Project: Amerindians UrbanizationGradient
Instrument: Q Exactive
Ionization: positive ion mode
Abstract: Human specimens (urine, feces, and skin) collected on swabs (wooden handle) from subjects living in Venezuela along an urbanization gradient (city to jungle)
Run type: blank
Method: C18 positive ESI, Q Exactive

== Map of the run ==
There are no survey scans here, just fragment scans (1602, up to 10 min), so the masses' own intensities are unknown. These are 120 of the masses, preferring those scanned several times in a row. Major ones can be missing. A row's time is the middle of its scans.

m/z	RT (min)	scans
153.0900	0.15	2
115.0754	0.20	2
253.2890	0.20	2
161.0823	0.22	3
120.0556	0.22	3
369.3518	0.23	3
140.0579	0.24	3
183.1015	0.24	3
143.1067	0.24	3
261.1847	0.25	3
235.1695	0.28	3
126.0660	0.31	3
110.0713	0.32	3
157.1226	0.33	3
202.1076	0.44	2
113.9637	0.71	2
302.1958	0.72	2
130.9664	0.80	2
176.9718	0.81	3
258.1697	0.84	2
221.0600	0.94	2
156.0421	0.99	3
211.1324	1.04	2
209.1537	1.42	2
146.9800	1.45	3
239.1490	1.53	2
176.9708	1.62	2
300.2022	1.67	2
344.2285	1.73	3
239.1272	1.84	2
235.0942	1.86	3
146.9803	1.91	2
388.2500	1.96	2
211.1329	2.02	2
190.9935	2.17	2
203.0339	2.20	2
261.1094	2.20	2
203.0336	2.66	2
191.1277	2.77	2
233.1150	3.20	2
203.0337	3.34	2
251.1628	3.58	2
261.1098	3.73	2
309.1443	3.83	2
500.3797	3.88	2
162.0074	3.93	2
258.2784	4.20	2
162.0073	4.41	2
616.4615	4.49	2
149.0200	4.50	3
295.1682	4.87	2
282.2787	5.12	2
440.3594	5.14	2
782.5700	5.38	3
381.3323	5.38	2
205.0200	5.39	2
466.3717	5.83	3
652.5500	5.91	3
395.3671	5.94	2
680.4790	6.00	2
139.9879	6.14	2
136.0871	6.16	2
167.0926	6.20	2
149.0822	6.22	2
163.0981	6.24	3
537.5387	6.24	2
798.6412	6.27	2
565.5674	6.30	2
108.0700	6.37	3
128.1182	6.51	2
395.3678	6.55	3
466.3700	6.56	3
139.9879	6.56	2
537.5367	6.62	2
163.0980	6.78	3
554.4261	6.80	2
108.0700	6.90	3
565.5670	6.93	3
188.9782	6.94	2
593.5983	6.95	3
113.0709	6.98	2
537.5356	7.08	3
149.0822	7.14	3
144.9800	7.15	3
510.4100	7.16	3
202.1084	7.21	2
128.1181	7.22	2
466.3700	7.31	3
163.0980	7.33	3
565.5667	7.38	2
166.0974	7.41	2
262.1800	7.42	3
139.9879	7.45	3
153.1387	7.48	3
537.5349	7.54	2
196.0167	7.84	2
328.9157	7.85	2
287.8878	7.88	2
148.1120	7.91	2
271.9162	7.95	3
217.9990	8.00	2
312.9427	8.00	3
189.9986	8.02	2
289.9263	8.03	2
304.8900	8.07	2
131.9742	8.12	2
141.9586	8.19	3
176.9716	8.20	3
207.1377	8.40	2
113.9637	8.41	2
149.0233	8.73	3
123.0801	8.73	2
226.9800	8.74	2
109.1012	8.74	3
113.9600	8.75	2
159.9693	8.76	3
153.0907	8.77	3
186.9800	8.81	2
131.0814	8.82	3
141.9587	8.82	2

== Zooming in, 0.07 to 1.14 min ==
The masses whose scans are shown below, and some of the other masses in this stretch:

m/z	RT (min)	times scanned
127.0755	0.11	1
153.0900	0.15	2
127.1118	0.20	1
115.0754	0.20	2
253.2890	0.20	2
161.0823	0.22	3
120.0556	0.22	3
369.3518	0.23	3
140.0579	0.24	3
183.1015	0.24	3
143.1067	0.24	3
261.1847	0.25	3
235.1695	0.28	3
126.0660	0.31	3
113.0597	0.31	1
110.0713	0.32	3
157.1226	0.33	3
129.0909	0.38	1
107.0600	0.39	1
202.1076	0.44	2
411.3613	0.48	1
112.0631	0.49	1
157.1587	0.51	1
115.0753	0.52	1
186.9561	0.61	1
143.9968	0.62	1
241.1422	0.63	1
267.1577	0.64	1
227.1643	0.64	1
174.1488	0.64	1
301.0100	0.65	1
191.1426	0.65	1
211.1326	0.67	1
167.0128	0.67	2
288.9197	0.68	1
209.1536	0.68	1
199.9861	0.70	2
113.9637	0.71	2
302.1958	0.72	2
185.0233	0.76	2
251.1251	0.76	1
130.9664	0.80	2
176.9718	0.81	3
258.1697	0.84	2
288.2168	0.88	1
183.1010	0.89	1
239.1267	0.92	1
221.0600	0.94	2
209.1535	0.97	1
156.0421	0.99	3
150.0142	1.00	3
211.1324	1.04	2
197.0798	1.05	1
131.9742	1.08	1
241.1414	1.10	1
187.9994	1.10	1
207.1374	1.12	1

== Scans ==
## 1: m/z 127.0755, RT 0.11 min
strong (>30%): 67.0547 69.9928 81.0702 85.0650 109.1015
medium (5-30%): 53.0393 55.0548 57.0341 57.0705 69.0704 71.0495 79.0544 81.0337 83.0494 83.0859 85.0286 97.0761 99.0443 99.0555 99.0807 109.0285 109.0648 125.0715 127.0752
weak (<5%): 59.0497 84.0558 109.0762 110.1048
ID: C7H11O2+; most likely C7H10O2 as [M+H]+. No structure assigned. (p = 0.77).
Assigned peaks: m/z 53.0393 C4H5+ loss of C3H6O2; m/z 55.0548 C4H7+ loss of C3H4O2; m/z 57.0341 C3H5O+ loss of C4H6O; m/z 57.0705 C4H9+ loss of C3H2O2; m/z 67.0547 C5H7+ loss of C2H4O2; m/z 69.0704 C5H9+ loss of C2H2O2; m/z 71.0495 C4H7O+ loss of C3H4O; m/z 79.0544 C6H7+ loss of CH4O2; m/z 81.0337 C5H5O+ loss of C2H6O; m/z 81.0702 C6H9+ loss of CH2O2; m/z 83.0494 C5H7O+ loss of C2H4O; m/z 83.0859 C6H11+ loss of CO2; m/z 85.0286 C4H5O2+ loss of C3H6; m/z 85.0650 C5H9O+ loss of C2H2O; m/z 99.0443 C5H7O2+ loss of C2H4; m/z 99.0807 C6H11O+ loss of CO; m/z 109.0648 C7H9O+ loss of H2O; m/z 127.0752 C7H11O2+ precursor

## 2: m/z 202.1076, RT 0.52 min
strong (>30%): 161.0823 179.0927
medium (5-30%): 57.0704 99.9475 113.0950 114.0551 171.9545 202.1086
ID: Composition C10H12N5+; not identified further. Much of the strong signal is not assigned to this ion.

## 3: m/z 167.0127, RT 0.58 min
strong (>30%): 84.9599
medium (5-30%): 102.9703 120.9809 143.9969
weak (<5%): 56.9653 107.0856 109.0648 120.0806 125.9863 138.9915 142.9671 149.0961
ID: Reads as inorganic or metal-containing ion. (p = 0.80)

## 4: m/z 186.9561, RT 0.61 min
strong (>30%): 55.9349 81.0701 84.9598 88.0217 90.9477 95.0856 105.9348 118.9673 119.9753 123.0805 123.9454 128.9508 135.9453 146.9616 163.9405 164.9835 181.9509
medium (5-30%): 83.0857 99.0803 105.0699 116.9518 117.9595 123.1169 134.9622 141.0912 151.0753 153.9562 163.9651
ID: Reads as inorganic or metal-containing ion. (p = 0.80)

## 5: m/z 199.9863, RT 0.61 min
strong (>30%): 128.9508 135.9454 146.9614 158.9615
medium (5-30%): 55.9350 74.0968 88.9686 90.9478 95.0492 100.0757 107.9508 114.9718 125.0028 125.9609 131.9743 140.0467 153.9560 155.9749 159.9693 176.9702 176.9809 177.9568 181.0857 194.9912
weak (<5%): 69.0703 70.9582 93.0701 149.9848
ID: Reads as inorganic or metal-containing ion. (p = 0.80)

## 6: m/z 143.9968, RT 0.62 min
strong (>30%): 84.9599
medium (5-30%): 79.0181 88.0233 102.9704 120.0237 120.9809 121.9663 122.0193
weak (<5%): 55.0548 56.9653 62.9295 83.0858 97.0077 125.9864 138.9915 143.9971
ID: Reads as inorganic or metal-containing ion. (p = 0.80)

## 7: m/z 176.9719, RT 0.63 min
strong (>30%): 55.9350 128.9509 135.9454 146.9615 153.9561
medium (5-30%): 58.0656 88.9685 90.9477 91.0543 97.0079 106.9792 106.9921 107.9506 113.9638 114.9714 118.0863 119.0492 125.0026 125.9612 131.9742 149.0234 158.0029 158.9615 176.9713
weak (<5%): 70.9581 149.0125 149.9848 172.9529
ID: Reads as inorganic or metal-containing ion. (p = 0.80)

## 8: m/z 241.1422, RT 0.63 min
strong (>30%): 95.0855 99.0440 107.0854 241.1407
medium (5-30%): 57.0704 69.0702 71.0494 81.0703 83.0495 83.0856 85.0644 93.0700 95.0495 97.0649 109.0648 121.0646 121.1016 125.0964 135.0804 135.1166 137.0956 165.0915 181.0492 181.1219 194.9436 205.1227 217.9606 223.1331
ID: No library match. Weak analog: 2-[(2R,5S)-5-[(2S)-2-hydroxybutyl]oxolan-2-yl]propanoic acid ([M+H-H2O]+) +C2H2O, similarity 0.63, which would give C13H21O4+. Tentative formulas, best first: C13H21O4+ 0.71. If right, neutral C13H20O4, [M+H]+. Under C13H21O4+: assigned product ions: 223.1331 C13H19O3+, 205.1227 C13H17O2+, 181.1219 C11H17O2+, 165.0915 C10H13O2+, 137.0956 C9H13O+, 135.1166 C10H15+, 135.0804 C9H11O+, 125.0964 C8H13O+, 121.1016 C9H13+, 121.0646 C8H9O+, 109.0648 C7H9O+, 107.0854 C8H11+, 99.0440 C5H7O2+, 97.0649 C6H9O+, 95.0855 C7H11+, 95.0495 C6H7O+, 93.0700 C7H9+, 85.0644 C5H9O+, 83.0856 C6H11+, 83.0495 C5H7O+, 81.0703 C6H9+, 71.0494 C4H7O+, 69.0702 C5H9+, 57.0704 C4H9+. Mass differences fit H2O to 223.1331, C2H4O2 to 181.1219, C6H10O4 to 95.0855.

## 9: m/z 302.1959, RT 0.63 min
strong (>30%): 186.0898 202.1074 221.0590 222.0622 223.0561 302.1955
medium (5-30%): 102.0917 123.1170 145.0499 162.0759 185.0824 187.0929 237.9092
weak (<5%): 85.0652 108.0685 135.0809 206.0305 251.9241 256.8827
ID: Composition C15H28NO5+; not identified further. A better scan would help confirm this.

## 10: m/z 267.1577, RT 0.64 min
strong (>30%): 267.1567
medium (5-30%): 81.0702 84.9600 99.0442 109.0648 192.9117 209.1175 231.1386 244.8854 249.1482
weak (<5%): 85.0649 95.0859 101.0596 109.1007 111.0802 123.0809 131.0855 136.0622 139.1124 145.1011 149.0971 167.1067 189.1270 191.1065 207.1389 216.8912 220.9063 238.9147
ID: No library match. No confident formula. Mass differences fit H2O to 249.1482. Small ions: 145.1011 C11H13+, 139.1124 C9H15O+, 131.0855 C10H11+, 109.1007 C8H13+, 95.0859 C7H11+, 81.0702 C6H9+.

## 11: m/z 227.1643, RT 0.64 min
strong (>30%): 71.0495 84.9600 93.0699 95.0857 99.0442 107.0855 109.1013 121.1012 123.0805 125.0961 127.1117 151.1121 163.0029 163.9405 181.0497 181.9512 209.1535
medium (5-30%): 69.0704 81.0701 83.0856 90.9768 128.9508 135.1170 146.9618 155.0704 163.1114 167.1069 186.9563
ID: C13H23O3+; most likely C13H22O3 as [M+H]+. No structure assigned. A better scan would help confirm this. (p = 0.91).
Assigned peaks: m/z 69.0704 C5H9+; m/z 71.0495 C4H7O+; m/z 81.0701 C6H9+; m/z 83.0856 C6H11+; m/z 93.0699 C7H9+; m/z 95.0857 C7H11+; m/z 99.0442 C5H7O2+; m/z 107.0855 C8H11+; m/z 109.1013 C8H13+; m/z 121.1012 C9H13+; m/z 123.0805 C8H11O+; m/z 125.0961 C8H13O+; m/z 127.1117 C8H15O+; m/z 135.1170 C10H15+ loss of C3H8O3; m/z 151.1121 C10H15O+ loss of C3H8O2; m/z 155.0704 C8H11O3+ loss of C5H12; m/z 163.1114 C11H15O+; m/z 167.1069 C10H15O2+ loss of C3H8O; m/z 209.1535 C13H21O2+ loss of H2O

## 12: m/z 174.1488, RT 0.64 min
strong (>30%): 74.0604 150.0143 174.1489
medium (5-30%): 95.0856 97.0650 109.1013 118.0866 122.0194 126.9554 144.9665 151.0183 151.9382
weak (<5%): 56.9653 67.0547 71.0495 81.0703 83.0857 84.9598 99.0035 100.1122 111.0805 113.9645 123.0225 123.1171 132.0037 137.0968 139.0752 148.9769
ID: [M+H]+ of C9H19NO2; a weak lead is CC1(C)CC(O)CC(C)(C)N1O or something close to it. (p = 0.66).
Assigned peaks: m/z 67.0547 C5H7+; m/z 71.0495 C4H7O+; m/z 74.0604 C3H8NO+; m/z 81.0703 C6H9+; m/z 83.0857 C6H11+ loss of C3H9NO2; m/z 95.0856 C7H11+; m/z 97.0650 C6H9O+; m/z 100.1122 C6H14N+ loss of C3H6O2; m/z 109.1013 C8H13+; m/z 111.0805 C7H11O+; m/z 118.0866 C5H12NO2+ loss of C4H8; m/z 174.1489 C9H20NO2+ precursor
Chance of each structure for C9H19NO2 [M+H]+: CC1(C)CC(O)CC(C)(C)N1O (36%); something else (64%)

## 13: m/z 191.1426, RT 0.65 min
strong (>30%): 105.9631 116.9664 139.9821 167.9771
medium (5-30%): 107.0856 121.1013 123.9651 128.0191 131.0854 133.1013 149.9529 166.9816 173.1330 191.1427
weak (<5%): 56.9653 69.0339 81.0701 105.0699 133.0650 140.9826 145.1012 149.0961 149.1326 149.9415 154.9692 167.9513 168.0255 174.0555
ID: Composition C13H19O+; not identified further. A better scan would help confirm this. Much of the strong signal is not assigned to this ion.

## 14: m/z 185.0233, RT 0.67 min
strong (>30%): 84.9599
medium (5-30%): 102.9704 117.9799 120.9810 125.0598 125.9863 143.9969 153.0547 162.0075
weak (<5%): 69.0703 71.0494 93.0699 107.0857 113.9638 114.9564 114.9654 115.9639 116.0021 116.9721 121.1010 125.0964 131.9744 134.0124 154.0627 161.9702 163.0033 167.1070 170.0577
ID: Probably not a sample metabolite as such: calcium adduct ion, CaC6H8N3Na+. (p = 0.73)

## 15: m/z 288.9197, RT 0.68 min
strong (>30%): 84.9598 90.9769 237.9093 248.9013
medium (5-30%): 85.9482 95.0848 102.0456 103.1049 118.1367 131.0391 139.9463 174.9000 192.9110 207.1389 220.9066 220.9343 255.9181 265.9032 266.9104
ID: Reads as inorganic or metal-containing ion. (p = 0.80)

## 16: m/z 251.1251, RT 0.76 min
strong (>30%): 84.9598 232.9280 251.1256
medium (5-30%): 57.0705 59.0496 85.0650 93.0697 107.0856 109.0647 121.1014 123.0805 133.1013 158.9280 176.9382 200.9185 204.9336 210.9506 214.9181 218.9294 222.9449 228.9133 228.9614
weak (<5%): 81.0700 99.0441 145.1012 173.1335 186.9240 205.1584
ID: Reads as inorganic or metal-containing ion. (p = 0.80)

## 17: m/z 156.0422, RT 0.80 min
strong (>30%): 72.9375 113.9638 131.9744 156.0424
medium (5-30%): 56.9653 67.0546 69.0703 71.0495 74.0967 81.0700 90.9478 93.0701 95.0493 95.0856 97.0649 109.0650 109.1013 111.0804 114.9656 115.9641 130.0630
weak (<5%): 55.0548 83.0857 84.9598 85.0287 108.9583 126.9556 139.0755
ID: Tentative composition C8H7NNaO+. Another ion of the same compound would help confirm this. Much of the strong signal is not assigned to this ion.

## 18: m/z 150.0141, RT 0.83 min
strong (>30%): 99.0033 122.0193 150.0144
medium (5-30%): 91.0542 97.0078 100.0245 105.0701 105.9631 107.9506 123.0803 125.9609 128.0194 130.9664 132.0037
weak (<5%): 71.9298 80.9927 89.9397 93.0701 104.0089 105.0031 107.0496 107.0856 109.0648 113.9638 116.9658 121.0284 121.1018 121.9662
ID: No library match. No confident formula. Mass differences fit H2O to 132.0037, CO to 122.0193.

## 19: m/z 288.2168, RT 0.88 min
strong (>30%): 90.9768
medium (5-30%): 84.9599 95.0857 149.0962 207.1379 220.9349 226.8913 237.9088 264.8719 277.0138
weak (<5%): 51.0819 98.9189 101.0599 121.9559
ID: Reads as inorganic or metal-containing ion. (p = 0.80)

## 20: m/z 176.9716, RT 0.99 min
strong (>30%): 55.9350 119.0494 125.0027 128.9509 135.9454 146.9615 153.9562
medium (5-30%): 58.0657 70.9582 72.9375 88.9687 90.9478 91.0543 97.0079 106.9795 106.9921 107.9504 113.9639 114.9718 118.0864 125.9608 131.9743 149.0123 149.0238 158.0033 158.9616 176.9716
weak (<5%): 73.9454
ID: Reads as inorganic or metal-containing ion. (p = 0.80)

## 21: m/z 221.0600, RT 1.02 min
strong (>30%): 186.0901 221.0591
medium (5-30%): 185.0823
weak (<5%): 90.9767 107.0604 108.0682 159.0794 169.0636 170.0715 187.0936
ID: C10H10ClN4+; most likely C10H9ClN4 as [M+H]+. No structure assigned. A better scan would help confirm this. (p = 0.71).
Assigned peaks: m/z 185.0823 C10H9N4+ loss of HCl; m/z 186.0901 C10H10N4+•; m/z 221.0591 C10H10ClN4+ precursor
Chance of each structure for C10H9ClN4 [M+H]+: 4-N-(6-chloropyridazin-3-yl)benzene-1,4-diamine, Nc1ccc(Nc2ccc(Cl)nn2)cc1 (21%); 4-N-(5-chloropyrimidin-2-yl)benzene-1,4-diamine, Nc1ccc(Nc2ncc(Cl)cn2)cc1 (3%); something else (76%)

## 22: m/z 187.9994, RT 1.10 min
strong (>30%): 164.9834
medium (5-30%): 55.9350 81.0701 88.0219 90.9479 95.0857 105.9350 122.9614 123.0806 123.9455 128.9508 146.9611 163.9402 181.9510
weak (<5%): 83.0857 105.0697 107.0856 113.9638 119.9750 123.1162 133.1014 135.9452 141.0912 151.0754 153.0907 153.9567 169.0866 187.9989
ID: Reads as inorganic or metal-containing ion. A better scan would help confirm this. (p = 0.78)

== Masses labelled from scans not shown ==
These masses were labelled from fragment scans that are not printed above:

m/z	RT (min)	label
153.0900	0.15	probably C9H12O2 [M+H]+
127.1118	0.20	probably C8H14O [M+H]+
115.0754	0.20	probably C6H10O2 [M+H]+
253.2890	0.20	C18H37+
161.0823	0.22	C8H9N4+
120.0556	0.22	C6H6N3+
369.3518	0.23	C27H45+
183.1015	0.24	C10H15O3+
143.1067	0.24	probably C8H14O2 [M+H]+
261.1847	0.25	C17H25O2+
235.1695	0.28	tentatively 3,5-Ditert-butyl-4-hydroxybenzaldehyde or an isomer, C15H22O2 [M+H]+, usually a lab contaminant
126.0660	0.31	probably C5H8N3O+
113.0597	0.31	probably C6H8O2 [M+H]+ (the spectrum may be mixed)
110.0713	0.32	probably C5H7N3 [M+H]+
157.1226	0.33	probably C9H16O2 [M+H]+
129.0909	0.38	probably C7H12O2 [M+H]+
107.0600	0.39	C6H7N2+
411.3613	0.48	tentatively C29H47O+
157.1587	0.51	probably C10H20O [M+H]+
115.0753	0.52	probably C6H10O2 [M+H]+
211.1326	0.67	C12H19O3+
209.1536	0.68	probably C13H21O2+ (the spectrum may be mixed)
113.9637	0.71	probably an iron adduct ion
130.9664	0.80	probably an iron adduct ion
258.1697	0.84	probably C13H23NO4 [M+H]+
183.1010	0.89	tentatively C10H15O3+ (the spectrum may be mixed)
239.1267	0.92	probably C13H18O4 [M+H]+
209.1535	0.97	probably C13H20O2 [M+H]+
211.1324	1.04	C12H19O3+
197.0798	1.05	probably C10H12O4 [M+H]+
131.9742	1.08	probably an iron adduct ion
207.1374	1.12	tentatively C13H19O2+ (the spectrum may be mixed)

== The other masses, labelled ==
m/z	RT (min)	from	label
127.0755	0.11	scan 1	probably C7H10O2 [M+H]+
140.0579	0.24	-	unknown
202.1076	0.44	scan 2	probably C10H12N5+ (the spectrum may be mixed)
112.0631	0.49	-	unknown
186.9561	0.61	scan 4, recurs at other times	probably an inorganic or metal-containing ion (perhaps background, or a peak's tail)
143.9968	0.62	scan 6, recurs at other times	probably an inorganic or metal-containing ion (perhaps background, or a peak's tail)
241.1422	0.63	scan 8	unknown
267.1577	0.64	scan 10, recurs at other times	unknown (perhaps background, or a peak's tail)
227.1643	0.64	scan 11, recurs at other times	probably C13H22O3 [M+H]+ (perhaps background, or a peak's tail)
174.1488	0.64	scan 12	tentatively CC1(C)CC(O)CC(C)(C)N1O or an isomer, C9H19NO2 [M+H]+
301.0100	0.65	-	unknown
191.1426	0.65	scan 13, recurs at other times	probably C13H19O+ (the spectrum may be mixed) (perhaps background, or a peak's tail)
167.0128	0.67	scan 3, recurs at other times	probably an inorganic or metal-containing ion (perhaps background, or a peak's tail)
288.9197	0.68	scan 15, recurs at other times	probably an inorganic or metal-containing ion (perhaps background, or a peak's tail)
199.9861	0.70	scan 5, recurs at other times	probably an inorganic or metal-containing ion (perhaps background, or a peak's tail)
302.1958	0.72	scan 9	probably C15H28NO5+
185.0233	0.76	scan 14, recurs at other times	probably a calcium adduct ion (perhaps background, or a peak's tail)
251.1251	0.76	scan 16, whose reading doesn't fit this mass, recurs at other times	unknown (perhaps background, or a peak's tail)
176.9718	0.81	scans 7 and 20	probably an inorganic or metal-containing ion
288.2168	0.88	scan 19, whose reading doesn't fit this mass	unknown
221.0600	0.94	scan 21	probably C10H9ClN4 [M+H]+
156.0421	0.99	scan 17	tentatively C8H7NNaO+ (the spectrum may be mixed)
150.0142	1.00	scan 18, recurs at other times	unknown (perhaps background, or a peak's tail)
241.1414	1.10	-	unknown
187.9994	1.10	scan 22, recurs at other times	probably an inorganic or metal-containing ion (perhaps background, or a peak's tail)